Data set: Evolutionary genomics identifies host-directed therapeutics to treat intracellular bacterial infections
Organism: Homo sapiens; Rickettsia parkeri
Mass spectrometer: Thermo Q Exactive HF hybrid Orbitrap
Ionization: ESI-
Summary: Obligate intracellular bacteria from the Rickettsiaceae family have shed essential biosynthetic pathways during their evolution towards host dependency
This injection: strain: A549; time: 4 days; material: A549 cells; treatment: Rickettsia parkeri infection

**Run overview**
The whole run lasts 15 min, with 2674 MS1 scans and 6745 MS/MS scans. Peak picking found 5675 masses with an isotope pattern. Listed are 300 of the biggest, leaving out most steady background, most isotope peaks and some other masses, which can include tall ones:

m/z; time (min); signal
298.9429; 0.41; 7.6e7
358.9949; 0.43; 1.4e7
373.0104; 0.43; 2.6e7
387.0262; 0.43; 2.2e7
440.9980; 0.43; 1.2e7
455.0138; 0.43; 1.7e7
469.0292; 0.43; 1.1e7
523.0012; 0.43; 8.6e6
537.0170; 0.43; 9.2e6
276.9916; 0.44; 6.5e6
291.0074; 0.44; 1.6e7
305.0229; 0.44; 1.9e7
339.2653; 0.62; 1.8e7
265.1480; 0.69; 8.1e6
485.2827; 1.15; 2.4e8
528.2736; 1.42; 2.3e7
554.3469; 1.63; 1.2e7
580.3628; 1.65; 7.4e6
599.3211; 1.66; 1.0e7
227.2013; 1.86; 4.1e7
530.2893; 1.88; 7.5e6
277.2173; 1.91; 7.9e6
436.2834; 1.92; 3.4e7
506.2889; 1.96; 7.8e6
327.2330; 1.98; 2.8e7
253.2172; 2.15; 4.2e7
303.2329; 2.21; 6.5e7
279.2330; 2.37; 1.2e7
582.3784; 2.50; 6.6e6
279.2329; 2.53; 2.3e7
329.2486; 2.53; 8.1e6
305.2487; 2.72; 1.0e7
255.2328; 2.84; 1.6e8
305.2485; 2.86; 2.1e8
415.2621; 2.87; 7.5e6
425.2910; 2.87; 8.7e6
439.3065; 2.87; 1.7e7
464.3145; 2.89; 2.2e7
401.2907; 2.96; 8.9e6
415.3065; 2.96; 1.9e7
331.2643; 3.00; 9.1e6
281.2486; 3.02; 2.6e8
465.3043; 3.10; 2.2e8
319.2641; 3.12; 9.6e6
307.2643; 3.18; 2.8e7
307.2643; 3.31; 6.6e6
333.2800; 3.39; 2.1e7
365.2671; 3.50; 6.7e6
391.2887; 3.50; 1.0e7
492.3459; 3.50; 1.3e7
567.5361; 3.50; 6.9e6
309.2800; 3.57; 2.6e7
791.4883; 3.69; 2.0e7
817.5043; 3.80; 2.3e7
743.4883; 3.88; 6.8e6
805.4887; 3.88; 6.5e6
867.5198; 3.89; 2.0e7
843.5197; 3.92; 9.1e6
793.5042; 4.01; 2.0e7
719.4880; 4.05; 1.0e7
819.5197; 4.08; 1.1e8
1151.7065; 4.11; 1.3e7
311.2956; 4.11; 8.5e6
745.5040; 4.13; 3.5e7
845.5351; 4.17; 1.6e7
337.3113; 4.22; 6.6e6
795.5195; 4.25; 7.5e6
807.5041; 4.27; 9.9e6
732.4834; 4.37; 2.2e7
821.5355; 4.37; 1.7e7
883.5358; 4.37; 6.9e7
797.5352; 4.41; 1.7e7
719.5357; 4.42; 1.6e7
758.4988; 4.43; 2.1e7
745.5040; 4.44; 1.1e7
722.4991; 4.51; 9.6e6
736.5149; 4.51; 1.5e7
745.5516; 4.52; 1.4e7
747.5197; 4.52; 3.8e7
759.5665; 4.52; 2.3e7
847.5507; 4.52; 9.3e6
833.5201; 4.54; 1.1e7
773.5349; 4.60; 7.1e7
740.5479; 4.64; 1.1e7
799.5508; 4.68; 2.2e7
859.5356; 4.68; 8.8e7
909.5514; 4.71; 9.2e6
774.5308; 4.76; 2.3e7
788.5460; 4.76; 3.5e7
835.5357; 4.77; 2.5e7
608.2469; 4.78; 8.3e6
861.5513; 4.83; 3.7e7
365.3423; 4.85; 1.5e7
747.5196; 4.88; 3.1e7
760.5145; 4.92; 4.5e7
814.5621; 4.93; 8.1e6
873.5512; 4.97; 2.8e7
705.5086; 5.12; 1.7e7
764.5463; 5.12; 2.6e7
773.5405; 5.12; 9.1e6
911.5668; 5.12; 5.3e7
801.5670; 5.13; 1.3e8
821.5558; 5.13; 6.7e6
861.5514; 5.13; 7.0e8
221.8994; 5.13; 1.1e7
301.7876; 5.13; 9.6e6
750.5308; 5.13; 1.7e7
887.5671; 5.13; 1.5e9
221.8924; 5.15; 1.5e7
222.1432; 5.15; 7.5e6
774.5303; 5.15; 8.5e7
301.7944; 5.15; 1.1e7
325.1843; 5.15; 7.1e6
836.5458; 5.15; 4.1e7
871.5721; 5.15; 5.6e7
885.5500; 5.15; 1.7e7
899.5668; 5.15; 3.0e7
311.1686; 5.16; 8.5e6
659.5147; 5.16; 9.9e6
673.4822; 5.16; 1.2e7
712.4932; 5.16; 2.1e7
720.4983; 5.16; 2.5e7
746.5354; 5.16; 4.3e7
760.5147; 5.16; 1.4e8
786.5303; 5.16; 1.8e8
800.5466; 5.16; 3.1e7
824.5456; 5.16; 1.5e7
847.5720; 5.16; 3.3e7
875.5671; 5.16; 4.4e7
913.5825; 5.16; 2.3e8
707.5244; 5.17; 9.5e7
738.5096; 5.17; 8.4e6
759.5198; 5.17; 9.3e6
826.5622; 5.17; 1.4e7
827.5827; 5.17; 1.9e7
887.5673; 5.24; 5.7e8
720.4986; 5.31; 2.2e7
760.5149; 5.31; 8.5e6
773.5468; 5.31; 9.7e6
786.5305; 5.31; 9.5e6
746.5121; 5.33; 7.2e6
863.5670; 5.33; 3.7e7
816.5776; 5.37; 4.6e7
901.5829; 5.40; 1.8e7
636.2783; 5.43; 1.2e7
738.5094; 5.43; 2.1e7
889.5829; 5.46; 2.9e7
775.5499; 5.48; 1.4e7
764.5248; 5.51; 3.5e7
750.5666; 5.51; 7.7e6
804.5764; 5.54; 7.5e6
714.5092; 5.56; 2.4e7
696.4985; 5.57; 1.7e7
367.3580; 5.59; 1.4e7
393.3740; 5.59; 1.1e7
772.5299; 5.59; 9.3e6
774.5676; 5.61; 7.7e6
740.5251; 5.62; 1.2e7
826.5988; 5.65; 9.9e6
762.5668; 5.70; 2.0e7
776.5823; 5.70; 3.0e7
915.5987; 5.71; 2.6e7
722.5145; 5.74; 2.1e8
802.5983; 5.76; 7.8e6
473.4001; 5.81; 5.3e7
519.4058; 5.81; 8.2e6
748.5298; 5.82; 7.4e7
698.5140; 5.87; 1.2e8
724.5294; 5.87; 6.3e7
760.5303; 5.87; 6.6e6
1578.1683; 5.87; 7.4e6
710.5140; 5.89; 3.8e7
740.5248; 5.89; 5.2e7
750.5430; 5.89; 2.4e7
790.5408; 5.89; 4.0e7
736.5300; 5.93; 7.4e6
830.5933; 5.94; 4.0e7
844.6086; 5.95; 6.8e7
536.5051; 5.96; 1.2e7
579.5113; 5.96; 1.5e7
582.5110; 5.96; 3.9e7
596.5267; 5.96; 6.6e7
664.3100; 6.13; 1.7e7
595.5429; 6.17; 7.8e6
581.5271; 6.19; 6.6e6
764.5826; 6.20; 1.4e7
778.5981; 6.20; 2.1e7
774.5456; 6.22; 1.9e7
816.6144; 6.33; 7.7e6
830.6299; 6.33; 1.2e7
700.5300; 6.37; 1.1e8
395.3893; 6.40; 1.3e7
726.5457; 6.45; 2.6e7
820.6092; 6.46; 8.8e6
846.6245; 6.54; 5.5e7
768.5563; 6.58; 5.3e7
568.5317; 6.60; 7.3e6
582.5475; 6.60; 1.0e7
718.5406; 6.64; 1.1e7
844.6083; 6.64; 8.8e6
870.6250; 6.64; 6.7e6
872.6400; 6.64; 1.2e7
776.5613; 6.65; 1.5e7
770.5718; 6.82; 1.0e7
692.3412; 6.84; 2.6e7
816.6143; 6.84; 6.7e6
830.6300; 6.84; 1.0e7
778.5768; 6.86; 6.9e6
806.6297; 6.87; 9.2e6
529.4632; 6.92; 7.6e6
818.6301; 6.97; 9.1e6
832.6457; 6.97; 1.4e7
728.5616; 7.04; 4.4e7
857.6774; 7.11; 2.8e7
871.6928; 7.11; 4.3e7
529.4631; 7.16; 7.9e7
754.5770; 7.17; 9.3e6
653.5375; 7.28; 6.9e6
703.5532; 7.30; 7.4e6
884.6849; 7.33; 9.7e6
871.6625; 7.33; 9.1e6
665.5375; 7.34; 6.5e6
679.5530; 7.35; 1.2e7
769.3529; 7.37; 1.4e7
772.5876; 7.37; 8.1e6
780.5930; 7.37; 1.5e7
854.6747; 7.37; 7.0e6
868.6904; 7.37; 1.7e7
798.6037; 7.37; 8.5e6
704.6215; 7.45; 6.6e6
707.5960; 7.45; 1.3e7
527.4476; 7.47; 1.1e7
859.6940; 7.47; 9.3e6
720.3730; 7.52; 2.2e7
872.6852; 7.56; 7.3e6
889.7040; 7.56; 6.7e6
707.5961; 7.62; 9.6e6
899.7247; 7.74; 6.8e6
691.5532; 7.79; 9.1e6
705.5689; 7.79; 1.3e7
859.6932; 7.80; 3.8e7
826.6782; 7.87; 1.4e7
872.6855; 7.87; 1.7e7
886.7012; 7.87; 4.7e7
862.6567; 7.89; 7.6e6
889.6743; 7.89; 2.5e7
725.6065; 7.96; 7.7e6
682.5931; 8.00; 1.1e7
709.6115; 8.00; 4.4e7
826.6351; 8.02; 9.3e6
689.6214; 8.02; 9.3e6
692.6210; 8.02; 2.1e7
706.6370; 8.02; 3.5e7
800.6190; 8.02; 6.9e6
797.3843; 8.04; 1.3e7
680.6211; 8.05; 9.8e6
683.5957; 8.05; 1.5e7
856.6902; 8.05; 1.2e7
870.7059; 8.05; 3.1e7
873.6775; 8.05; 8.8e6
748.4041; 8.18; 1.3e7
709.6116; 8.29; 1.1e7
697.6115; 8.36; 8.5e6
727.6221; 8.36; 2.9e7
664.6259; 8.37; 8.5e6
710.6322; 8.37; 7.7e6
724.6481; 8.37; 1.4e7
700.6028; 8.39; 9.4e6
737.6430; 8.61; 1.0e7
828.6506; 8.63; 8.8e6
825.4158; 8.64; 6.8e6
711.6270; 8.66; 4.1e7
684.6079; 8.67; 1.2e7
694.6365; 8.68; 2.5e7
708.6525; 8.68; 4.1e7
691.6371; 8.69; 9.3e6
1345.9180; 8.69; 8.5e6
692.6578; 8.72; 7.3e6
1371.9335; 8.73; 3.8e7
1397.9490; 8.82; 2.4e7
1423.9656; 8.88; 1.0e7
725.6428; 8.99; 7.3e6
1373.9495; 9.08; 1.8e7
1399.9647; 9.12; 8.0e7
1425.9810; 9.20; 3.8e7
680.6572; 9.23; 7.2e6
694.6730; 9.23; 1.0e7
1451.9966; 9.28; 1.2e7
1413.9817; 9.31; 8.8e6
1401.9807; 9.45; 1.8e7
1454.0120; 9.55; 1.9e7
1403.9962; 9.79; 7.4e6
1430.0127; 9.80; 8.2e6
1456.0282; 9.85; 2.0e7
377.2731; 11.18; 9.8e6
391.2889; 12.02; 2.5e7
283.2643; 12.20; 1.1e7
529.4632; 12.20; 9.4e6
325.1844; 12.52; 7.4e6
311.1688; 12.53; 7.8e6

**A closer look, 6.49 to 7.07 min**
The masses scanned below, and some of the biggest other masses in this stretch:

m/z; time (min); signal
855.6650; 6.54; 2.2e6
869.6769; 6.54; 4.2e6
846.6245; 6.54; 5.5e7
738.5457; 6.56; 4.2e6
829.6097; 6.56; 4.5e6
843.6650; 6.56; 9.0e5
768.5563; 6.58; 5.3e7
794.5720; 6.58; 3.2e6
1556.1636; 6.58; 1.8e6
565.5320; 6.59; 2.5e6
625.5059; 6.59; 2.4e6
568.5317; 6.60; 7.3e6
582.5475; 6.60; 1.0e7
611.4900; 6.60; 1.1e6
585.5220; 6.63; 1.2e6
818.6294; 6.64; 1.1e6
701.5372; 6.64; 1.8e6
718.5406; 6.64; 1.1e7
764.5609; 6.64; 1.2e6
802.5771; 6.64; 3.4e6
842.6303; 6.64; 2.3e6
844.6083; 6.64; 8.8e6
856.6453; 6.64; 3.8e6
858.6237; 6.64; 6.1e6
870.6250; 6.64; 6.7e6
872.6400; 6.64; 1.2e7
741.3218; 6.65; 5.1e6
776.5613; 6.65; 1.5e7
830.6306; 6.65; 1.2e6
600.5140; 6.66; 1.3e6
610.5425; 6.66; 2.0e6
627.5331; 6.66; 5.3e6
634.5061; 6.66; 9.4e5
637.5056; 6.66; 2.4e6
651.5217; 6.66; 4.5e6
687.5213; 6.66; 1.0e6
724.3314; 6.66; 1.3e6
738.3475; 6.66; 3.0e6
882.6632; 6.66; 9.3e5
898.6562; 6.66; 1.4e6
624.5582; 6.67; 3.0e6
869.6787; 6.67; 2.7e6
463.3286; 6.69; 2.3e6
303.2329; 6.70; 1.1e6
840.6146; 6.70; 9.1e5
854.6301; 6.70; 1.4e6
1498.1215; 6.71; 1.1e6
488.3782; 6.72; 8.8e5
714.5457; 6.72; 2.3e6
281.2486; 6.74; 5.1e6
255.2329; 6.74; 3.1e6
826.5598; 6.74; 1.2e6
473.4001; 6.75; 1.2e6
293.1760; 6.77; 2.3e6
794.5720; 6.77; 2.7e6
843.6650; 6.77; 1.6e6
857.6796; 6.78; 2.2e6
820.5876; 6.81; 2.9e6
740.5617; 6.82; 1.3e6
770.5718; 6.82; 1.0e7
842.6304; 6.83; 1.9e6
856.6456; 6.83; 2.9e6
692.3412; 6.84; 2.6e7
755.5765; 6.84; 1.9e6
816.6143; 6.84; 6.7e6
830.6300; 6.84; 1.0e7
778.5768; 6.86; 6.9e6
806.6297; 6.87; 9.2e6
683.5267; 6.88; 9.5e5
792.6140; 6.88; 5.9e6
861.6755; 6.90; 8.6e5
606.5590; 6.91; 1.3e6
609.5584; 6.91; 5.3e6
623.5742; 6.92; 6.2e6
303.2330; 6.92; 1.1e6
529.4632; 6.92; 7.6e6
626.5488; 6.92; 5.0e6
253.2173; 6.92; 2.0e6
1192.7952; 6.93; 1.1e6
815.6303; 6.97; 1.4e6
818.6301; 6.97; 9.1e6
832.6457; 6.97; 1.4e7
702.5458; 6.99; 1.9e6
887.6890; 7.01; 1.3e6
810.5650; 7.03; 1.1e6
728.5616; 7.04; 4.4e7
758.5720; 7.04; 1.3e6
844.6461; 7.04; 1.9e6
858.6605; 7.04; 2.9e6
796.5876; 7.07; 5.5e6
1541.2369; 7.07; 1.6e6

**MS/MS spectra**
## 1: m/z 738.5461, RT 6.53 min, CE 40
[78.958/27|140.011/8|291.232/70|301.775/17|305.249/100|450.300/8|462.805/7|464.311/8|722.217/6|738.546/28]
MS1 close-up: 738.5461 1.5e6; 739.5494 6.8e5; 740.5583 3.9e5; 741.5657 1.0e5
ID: Ion C42H77NO7P-, likely [M-H]- of C42H78NO7P; structure open. Estimated probability 0.94. Class: Glycerophospholipids.
Peaks:
  291.232 C19H31O2-
  305.249 C20H33O2-
  738.546 precursor

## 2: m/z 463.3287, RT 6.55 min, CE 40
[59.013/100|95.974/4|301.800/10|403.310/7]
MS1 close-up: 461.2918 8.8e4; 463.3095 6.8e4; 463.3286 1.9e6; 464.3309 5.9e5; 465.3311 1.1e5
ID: Tentative composition C24H47O8-. A better scan would help confirm this.

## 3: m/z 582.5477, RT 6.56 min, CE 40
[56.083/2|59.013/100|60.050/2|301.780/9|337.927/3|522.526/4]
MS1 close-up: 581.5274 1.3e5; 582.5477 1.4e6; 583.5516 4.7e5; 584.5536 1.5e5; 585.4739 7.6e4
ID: Ion C36H72NO4-, likely [M+CH3COO]- of C34H69NO2; structure open.

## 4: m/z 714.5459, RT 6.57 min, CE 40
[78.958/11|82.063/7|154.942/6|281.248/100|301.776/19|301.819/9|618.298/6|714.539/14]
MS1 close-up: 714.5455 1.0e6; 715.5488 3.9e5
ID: Ion C40H77NO7P-, likely [M-H]- of C40H78NO7P; structure open. Estimated probability 0.92. Class: Glycerophospholipids. A better scan would help confirm this.
Peaks:
  281.248 C18H33O2-
  714.539 precursor

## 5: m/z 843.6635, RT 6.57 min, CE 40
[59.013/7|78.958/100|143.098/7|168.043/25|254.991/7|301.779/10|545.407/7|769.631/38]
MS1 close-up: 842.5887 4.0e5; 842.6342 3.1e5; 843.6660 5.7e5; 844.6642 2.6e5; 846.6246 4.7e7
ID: Tentative composition C47H92N2O8P-.

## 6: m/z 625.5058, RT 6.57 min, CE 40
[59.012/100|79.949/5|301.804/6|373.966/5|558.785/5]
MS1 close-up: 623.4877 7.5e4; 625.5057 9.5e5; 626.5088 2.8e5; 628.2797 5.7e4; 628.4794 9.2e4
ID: Tentative composition C37H69O7-. A better scan would help confirm this.

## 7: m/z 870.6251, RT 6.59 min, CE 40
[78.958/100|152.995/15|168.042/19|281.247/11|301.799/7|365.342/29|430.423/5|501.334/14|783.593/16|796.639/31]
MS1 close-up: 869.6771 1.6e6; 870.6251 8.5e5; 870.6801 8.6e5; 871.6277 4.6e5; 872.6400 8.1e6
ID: Ion formula C48H89NO10P-; adduct and structure open. A better scan would help confirm this. The spectrum may be mixed.

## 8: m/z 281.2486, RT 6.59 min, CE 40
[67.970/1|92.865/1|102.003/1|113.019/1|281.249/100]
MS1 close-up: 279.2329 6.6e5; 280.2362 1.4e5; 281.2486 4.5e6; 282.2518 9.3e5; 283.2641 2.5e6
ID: Tentative composition C18H33O2-. A better scan would help confirm this.

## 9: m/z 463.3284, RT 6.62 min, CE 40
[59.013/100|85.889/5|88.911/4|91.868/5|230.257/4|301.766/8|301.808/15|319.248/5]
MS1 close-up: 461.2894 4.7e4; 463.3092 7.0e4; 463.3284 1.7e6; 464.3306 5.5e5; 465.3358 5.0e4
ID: Tentative composition C24H47O8-. A better scan would help confirm this.

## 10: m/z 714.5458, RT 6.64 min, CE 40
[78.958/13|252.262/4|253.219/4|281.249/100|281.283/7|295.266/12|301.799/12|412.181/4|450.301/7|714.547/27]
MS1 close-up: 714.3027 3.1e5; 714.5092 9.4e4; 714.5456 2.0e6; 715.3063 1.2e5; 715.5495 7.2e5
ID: Ion C40H77NO7P-, likely [M-H]- of C40H78NO7P; structure open. Estimated probability 0.82. Class: Glycerophospholipids. A better scan would help confirm this.
Peaks:
  78.958 O3P-
  281.249 C18H33O2-
  714.547 precursor

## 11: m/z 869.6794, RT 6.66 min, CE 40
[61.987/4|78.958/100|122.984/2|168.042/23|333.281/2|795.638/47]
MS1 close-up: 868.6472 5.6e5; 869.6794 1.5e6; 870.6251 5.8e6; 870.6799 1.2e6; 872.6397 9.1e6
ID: Ion formula C49H94N2O8P-; adduct and structure open.

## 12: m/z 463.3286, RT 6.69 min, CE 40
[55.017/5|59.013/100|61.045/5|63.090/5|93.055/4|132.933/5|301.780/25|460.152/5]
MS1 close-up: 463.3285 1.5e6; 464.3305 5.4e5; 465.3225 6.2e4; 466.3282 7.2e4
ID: Tentative composition C24H47O8-. A better scan would help confirm this.

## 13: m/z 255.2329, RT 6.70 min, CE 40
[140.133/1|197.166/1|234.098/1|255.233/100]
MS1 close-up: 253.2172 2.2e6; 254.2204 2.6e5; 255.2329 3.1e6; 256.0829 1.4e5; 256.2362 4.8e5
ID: Tentative composition C16H31O2-. A better scan would help confirm this.

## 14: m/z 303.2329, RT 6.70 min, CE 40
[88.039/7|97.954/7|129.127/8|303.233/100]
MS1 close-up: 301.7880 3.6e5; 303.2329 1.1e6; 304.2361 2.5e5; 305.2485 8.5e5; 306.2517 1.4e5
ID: Tentative composition C20H31O2-. A better scan would help confirm this.

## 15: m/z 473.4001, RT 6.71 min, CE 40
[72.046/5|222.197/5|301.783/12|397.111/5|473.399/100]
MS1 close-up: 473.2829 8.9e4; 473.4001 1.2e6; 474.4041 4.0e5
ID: Tentative composition C31H53O3-. A better scan would help confirm this.

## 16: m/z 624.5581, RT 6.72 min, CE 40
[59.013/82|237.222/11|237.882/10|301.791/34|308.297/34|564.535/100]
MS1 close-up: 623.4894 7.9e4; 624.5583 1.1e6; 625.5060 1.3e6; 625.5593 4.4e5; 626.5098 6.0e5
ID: Ion formula C38H74NO5-; adduct and structure open. Estimated probability 1.00. Class: Sphingolipids.
Peaks:
  237.222 C16H29O-
  308.297 C20H38NO-
  564.535 C36H70NO3-

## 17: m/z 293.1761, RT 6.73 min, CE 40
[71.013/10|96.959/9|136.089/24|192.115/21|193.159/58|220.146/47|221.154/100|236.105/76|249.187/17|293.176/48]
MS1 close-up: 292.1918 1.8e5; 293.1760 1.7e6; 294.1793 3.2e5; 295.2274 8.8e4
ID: Level 4: C17H25O4-.
Peaks:
  71.013 C3H3O2-
  136.089 C9H12O-•
  192.115 C12H16O2-•
  193.159 C13H21O-
  220.146 C14H20O2-•
  221.154 C14H21O2-
  236.105 C13H16O4-•
  249.187 C16H25O2-
  293.176 precursor

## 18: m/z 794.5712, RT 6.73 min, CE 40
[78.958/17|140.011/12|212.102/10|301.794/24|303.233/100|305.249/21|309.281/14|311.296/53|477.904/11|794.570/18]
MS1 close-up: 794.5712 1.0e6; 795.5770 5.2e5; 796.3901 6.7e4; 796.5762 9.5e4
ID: phosphatidylethanolamine; PE 20:0_20:4; C45H82NO8P; [M-H]-.
Peaks:
  140.011 C2H7NO4P-
  303.233 C20H31O2-
  305.249 C20H33O2-
  311.296 C20H39O2-
  794.570 precursor

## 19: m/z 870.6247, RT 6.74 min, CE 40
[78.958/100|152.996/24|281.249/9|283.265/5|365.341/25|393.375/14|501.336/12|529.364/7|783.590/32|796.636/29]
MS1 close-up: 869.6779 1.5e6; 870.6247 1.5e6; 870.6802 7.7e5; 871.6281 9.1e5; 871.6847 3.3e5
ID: Fragments are those of a phosphatidylserine. Mass fits PS 18:1_24:1, C48H90NO10P, as [M-H]-.
Peaks:
  152.996 C3H6O5P-
  281.249 C18H33O2-
  283.265 C18H35O2-
  365.341 C24H45O2-
  501.336 C27H50O6P-
  783.590 C45H84O8P-
  796.636 C47H89O7P-•

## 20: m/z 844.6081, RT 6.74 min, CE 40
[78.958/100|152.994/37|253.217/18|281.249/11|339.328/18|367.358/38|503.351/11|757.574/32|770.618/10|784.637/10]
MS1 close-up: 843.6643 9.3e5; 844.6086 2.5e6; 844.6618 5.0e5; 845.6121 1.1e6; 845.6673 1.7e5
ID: phosphatidylserine; PS 40:1; C46H88NO10P; [M-H]-.
Peaks:
  253.217 C16H29O2-
  281.249 C18H33O2-
  367.358 C24H47O2-
  503.351 C27H52O6P-
  757.574 C43H82O8P-

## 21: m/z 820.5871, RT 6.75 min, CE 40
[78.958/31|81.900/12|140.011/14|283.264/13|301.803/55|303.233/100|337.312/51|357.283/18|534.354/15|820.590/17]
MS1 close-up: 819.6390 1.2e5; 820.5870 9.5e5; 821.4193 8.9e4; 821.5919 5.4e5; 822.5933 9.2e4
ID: Lipid: PE 20:4_22:1 (C47H84NO8P, [M-H]-).
Peaks:
  140.011 C2H7NO4P-
  283.264 C18H35O2-
  303.233 C20H31O2-
  534.354 C27H53NO7P-
  820.590 precursor

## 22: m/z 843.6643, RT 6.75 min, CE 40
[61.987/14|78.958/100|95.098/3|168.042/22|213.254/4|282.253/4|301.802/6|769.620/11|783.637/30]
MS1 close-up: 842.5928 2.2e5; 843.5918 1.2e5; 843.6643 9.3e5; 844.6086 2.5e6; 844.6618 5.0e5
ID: SM 41:2;O2, C46H91N2O6P, [M+HCOO]-; sphingomyelin by its class-specific fragments.
Peaks:
  168.042 C8H8O4-•
  783.637 C45H88N2O6P-

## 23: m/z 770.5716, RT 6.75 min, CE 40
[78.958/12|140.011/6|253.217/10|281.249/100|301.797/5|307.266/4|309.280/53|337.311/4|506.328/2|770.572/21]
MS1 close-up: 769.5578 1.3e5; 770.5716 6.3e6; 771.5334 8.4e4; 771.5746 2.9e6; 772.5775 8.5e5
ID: [M-H]- of PE 18:1_20:1, C43H82NO8P (rule-based lipid annotation).
Peaks:
  140.011 C2H7NO4P-
  253.217 C16H29O2-
  281.249 C18H33O2-
  309.280 C20H37O2-
  770.572 precursor

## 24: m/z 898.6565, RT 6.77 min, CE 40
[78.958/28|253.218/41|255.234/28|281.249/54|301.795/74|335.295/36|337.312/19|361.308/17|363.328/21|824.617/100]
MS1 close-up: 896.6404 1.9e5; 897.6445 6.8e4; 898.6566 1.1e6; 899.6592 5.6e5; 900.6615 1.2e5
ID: PC 40:3, C48H90NO8P, [M+CH3COO]-; phosphatidylcholine by its class-specific fragments.
Peaks:
  253.218 C16H29O2-
  255.234 C16H31O2-
  281.249 C18H33O2-
  335.295 C22H39O2-
  337.312 C22H41O2-
  824.617 C47H87NO8P-

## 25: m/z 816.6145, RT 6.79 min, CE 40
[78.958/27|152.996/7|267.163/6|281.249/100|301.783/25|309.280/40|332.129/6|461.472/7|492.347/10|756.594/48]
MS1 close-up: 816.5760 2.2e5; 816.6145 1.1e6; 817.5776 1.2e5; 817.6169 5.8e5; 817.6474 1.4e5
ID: Ion C45H87NO9P-, likely [M+HCOO]- of C44H86NO7P; structure open. Estimated probability 0.92. Class: Glycerophospholipids.
Peaks:
  152.996 C3H6O5P-
  281.249 C18H33O2-
  309.280 C20H37O2-
  461.472 C32H61O-

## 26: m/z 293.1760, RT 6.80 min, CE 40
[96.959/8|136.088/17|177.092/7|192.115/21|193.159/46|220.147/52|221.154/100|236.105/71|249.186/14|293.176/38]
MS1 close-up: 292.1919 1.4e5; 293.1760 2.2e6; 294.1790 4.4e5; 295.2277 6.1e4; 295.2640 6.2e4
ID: Level 4: C17H25O4-.
Peaks:
  177.092 C11H13O2-
  192.115 C12H16O2-•
  193.159 C13H21O-
  220.147 C14H20O2-•
  221.154 C14H21O2-
  236.105 C13H16O4-•
  249.186 C16H25O2-
  293.176 precursor

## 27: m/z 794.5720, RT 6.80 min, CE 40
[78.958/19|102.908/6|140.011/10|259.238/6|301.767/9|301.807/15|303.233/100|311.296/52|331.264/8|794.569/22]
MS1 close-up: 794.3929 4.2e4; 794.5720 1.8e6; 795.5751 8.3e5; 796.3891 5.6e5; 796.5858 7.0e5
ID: The fragments point to phosphatidylethanolamine: PE 20:0_20:4, C45H82NO8P, [M-H]-.
Peaks:
  140.011 C2H7NO4P-
  303.233 C20H31O2-
  311.296 C20H39O2-
  331.264 C22H35O2-
  794.569 precursor

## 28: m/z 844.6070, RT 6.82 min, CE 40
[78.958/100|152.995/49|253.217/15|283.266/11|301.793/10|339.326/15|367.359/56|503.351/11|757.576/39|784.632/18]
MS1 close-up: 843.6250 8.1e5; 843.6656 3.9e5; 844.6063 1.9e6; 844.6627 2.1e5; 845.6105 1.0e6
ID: Fragments are those of a phosphatidylserine. Mass fits PS 40:1, C46H88NO10P, as [M-H]-.
Peaks:
  152.995 C3H6O5P-
  253.217 C16H29O2-
  339.326 C22H43O2-
  367.359 C24H47O2-
  503.351 C27H52O6P-
  757.576 C43H82O8P-

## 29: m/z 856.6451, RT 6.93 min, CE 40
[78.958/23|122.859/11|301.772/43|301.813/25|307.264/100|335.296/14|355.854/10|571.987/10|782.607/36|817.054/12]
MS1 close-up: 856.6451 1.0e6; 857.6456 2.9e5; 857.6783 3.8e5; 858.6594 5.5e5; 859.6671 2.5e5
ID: Tentative composition C48H91NO9P-. Estimated probability 0.64.
Peaks:
  307.264 C20H35O2-
  335.296 C22H39O2-
  782.607 C45H85NO7P-

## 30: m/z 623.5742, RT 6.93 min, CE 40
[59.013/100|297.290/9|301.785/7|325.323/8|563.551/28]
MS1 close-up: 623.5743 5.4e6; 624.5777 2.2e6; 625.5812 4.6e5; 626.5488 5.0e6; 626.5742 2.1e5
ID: Tentative composition C38H75N2O4-.

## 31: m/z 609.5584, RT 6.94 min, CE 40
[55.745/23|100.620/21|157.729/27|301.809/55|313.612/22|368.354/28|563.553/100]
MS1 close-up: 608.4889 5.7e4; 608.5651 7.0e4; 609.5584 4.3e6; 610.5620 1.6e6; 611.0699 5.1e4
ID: Comes out with scan 30, and the two masses fit one molecule, C36H72N2O2, as [M+CH3COO]- there and [M+HCOO]- here. The ion is then C37H73N2O4-.

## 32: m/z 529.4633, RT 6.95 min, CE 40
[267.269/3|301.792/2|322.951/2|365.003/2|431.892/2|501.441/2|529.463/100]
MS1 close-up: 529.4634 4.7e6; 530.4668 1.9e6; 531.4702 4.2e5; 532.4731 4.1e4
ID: Tentative composition C35H61O3-. A better scan would help confirm this.

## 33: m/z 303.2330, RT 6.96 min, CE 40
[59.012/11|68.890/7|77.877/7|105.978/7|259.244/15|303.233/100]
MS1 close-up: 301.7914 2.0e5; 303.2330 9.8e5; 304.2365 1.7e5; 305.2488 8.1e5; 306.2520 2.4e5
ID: Tentative composition C20H31O2-. May be an in-source fragment.

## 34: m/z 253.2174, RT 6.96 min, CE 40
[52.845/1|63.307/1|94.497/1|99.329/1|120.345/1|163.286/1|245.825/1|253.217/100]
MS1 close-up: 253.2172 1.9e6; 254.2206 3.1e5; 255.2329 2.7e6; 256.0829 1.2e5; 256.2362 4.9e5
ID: Tentative composition C16H29O2-. A better scan would help confirm this.

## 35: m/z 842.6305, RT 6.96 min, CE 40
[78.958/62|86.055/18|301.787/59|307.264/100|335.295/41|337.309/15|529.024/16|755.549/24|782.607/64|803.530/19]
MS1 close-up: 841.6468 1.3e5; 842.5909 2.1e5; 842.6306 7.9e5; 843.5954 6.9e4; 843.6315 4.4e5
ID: Tentative composition C47H89NO9P-. A better scan would help confirm this.

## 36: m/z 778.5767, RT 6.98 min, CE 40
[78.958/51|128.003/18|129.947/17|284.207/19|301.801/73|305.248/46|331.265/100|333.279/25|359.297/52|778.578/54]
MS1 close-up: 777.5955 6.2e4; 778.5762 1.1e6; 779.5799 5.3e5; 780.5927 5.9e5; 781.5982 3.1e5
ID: Tentative composition C45H81NO7P-. Another ion of the same compound would help confirm this.

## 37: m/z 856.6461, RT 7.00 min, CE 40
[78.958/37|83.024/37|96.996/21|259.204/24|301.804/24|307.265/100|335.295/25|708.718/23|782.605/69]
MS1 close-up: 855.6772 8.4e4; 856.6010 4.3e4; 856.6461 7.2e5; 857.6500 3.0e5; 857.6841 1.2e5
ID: Ion formula C48H91NO9P-; adduct and structure open. Estimated probability 0.95. Class: Glycerophospholipids. A better scan would help confirm this.
Peaks:
  307.265 C20H35O2-
  335.295 C22H39O2-
  782.605 C45H85NO7P-

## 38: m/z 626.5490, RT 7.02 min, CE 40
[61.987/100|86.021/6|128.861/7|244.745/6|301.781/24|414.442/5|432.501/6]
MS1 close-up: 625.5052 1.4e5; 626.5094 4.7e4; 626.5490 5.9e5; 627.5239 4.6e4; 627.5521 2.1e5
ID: Appears at about the same time as scan 30, and the two masses fit one molecule, C36H72N2O2, as [M+CH3COO]- there and [M+NO3]- here. Going by this scan only: Likely inorganic or metal-containing ion. Estimated probability 0.65.

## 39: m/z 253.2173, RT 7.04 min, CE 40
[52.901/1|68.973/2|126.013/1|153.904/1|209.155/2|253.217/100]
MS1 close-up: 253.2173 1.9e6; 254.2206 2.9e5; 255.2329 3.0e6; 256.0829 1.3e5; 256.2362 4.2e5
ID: Tentative composition C16H29O2-. A better scan would help confirm this.

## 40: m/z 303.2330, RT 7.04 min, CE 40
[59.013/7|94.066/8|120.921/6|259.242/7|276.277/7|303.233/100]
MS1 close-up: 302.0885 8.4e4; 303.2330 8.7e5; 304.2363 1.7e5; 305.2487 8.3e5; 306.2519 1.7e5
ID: Ion formula C20H31O2-; adduct and structure open. A better scan would help confirm this.

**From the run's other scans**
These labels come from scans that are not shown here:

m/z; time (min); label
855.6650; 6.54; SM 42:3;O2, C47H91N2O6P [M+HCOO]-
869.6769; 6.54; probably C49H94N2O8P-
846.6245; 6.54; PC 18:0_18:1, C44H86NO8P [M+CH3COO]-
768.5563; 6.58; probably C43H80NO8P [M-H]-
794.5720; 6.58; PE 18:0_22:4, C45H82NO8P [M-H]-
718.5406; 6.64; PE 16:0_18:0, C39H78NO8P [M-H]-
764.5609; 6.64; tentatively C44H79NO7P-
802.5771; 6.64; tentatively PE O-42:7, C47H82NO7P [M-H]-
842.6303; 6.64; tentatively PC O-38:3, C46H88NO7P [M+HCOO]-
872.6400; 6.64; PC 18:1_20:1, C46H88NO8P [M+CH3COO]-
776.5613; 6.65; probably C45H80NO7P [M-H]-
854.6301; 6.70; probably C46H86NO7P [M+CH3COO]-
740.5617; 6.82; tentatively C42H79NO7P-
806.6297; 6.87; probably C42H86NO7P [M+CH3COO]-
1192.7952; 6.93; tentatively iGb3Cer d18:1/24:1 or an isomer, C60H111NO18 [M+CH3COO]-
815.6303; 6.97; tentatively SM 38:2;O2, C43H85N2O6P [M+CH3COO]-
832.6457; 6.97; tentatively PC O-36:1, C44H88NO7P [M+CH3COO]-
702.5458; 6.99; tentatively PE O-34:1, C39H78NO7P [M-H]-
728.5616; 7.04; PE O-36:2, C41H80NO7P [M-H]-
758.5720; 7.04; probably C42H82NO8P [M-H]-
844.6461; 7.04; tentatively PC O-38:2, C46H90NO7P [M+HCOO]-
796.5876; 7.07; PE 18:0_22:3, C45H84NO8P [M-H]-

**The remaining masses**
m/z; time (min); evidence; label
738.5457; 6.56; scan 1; probably C42H78NO7P [M-H]-
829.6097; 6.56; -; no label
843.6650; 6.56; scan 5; tentatively C47H92N2O8P-
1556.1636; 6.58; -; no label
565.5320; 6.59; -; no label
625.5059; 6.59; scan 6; tentatively C37H69O7-
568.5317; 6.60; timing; probably [M+HCOO]- of the molecule that gives 582.5475 (C34H69NO2)
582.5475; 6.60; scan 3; probably C34H69NO2 [M+CH3COO]-
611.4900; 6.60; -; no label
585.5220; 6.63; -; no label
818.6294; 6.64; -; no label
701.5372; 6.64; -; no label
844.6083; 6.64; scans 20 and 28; PS 40:1, C46H88NO10P [M-H]-
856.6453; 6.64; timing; probably [M+CH3COO]- of the molecule that gives 842.6303 (tentatively PC O-38:3)
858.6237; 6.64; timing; probably [M+HCOO]- of the molecule that gives 872.6400 (PC 18:1_20:1)
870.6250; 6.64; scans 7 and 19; PS 18:1_24:1, C48H90NO10P [M-H]-
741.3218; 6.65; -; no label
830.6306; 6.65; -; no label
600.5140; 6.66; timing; probably [M+Cl]- of the molecule that gives 624.5582 (C36H71NO3)
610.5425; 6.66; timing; probably [M+HCOO]- of the molecule that gives 624.5582 (C36H71NO3)
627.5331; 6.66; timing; probably [M+NO3]- of the molecule that gives 624.5582 (C36H71NO3)
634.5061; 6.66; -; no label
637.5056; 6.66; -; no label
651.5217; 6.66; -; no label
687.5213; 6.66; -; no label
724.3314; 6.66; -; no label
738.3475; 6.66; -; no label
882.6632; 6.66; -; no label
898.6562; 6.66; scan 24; PC 40:3, C48H90NO8P [M+CH3COO]-
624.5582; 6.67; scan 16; C38H74NO5-, which with 610.5425, 600.5140 and 627.5331 fits [M+CH3COO]- of C36H71NO3
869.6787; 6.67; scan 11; probably C49H94N2O8P-
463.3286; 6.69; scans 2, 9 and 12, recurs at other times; tentatively C24H47O8- (perhaps background, or a peak's tail)
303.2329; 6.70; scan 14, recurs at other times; tentatively C20H31O2- (perhaps background, or a peak's tail)
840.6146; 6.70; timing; probably [M+HCOO]- of the molecule that gives 854.6301 (C46H86NO7P)
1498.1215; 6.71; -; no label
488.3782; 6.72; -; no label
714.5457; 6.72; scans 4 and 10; probably C40H78NO7P [M-H]-
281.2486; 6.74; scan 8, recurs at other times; tentatively C18H33O2- (perhaps background, or a peak's tail)
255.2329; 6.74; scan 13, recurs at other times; tentatively C16H31O2- (perhaps background, or a peak's tail)
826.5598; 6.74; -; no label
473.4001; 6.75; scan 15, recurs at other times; tentatively C31H53O3- (perhaps background, or a peak's tail)
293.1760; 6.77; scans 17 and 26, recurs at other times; C17H25O4- (perhaps background, or a peak's tail)
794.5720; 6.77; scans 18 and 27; PE 20:0_20:4, C45H82NO8P [M-H]-
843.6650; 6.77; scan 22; SM 41:2;O2, C46H91N2O6P [M+HCOO]-
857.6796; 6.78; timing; probably [M+CH3COO]- of the molecule that gives 843.6650 (SM 41:2;O2)
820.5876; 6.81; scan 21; PE 20:4_22:1, C47H84NO8P [M-H]-
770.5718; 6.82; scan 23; PE 18:1_20:1, C43H82NO8P [M-H]-
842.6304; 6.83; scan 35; tentatively C47H89NO9P-
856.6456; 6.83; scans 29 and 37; tentatively C48H91NO9P-
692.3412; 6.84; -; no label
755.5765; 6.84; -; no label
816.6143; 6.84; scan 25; probably C44H86NO7P [M+HCOO]-
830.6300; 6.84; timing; probably [M+CH3COO]- of the molecule that gives 816.6143 (C44H86NO7P)
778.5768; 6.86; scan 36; tentatively C45H81NO7P-
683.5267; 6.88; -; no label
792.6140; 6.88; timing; probably [M+HCOO]- of the molecule that gives 806.6297 (C42H86NO7P)
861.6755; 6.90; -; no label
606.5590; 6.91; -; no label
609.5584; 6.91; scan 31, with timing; probably [M+HCOO]- of the molecule that gives 623.5742 (tentatively C36H72N2O2)
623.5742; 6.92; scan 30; tentatively C38H75N2O4-, which with 609.5584 and 626.5488 fits [M+CH3COO]- of C36H72N2O2
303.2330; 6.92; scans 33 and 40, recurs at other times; tentatively C20H31O2- (perhaps background, or a peak's tail)
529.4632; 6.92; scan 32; tentatively C35H61O3-
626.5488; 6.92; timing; probably [M+NO3]- of the molecule that gives 623.5742 (tentatively C36H72N2O2)
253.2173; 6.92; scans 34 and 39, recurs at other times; tentatively C16H29O2- (perhaps background, or a peak's tail)
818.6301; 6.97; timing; probably [M+HCOO]- of the molecule that gives 832.6457 (tentatively PC O-36:1)
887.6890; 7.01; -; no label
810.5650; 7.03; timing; probably [M-H+CH3COONa]- of the molecule that gives 728.5616 (PE O-36:2)
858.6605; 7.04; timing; probably [M+CH3COO]- of the molecule that gives 844.6461 (tentatively PC O-38:2)
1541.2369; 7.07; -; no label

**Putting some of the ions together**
- At 6.60 min, 2 masses probably come from one molecule, C34H69NO2: 582.5475 [M+CH3COO]- and 568.5317 [M+HCOO]-.
- At 6.64 min, 2 masses probably come from one molecule, PC 18:1_20:1 (C46H88NO8P): 872.6400 [M+CH3COO]- and 858.6237 [M+HCOO]-.
- At 6.64 min, 2 masses probably come from one molecule, tentatively PC O-38:3 (C46H88NO7P): 842.6303 [M+HCOO]- and 856.6453 [M+CH3COO]-.
- At 6.67 min, 4 masses probably come from one molecule, C36H71NO3: 624.5582 [M+CH3COO]-, 610.5425 [M+HCOO]-, 600.5140 [M+Cl]- and 627.5331 [M+NO3]-.
- At 6.70 min, 2 masses probably come from one molecule, C46H86NO7P: 854.6301 [M+CH3COO]- and 840.6146 [M+HCOO]-.
- At 6.77 min, 2 masses probably come from one molecule, SM 41:2;O2 (C46H91N2O6P): 843.6650 [M+HCOO]- and 857.6796 [M+CH3COO]-.
- At 6.84 min, 2 masses probably come from one molecule, C44H86NO7P: 816.6143 [M+HCOO]- and 830.6300 [M+CH3COO]-.
- At 6.87 min, 2 masses probably come from one molecule, C42H86NO7P: 806.6297 [M+CH3COO]- and 792.6140 [M+HCOO]-.
- At 6.92 min, 3 masses probably come from one molecule, C36H72N2O2: 623.5742 [M+CH3COO]-, 609.5584 [M+HCOO]- and 626.5488 [M+NO3]-.
- At 6.97 min, 2 masses probably come from one molecule, tentatively PC O-36:1 (C44H88NO7P): 832.6457 [M+CH3COO]- and 818.6301 [M+HCOO]-.
- At 7.04 min, 2 masses probably come from one molecule, PE O-36:2 (C41H80NO7P): 728.5616 [M-H]- and 810.5650 [M-H+CH3COONa]-.
- At 7.04 min, 2 masses probably come from one molecule, tentatively PC O-38:2 (C46H90NO7P): 844.6461 [M+HCOO]- and 858.6605 [M+CH3COO]-.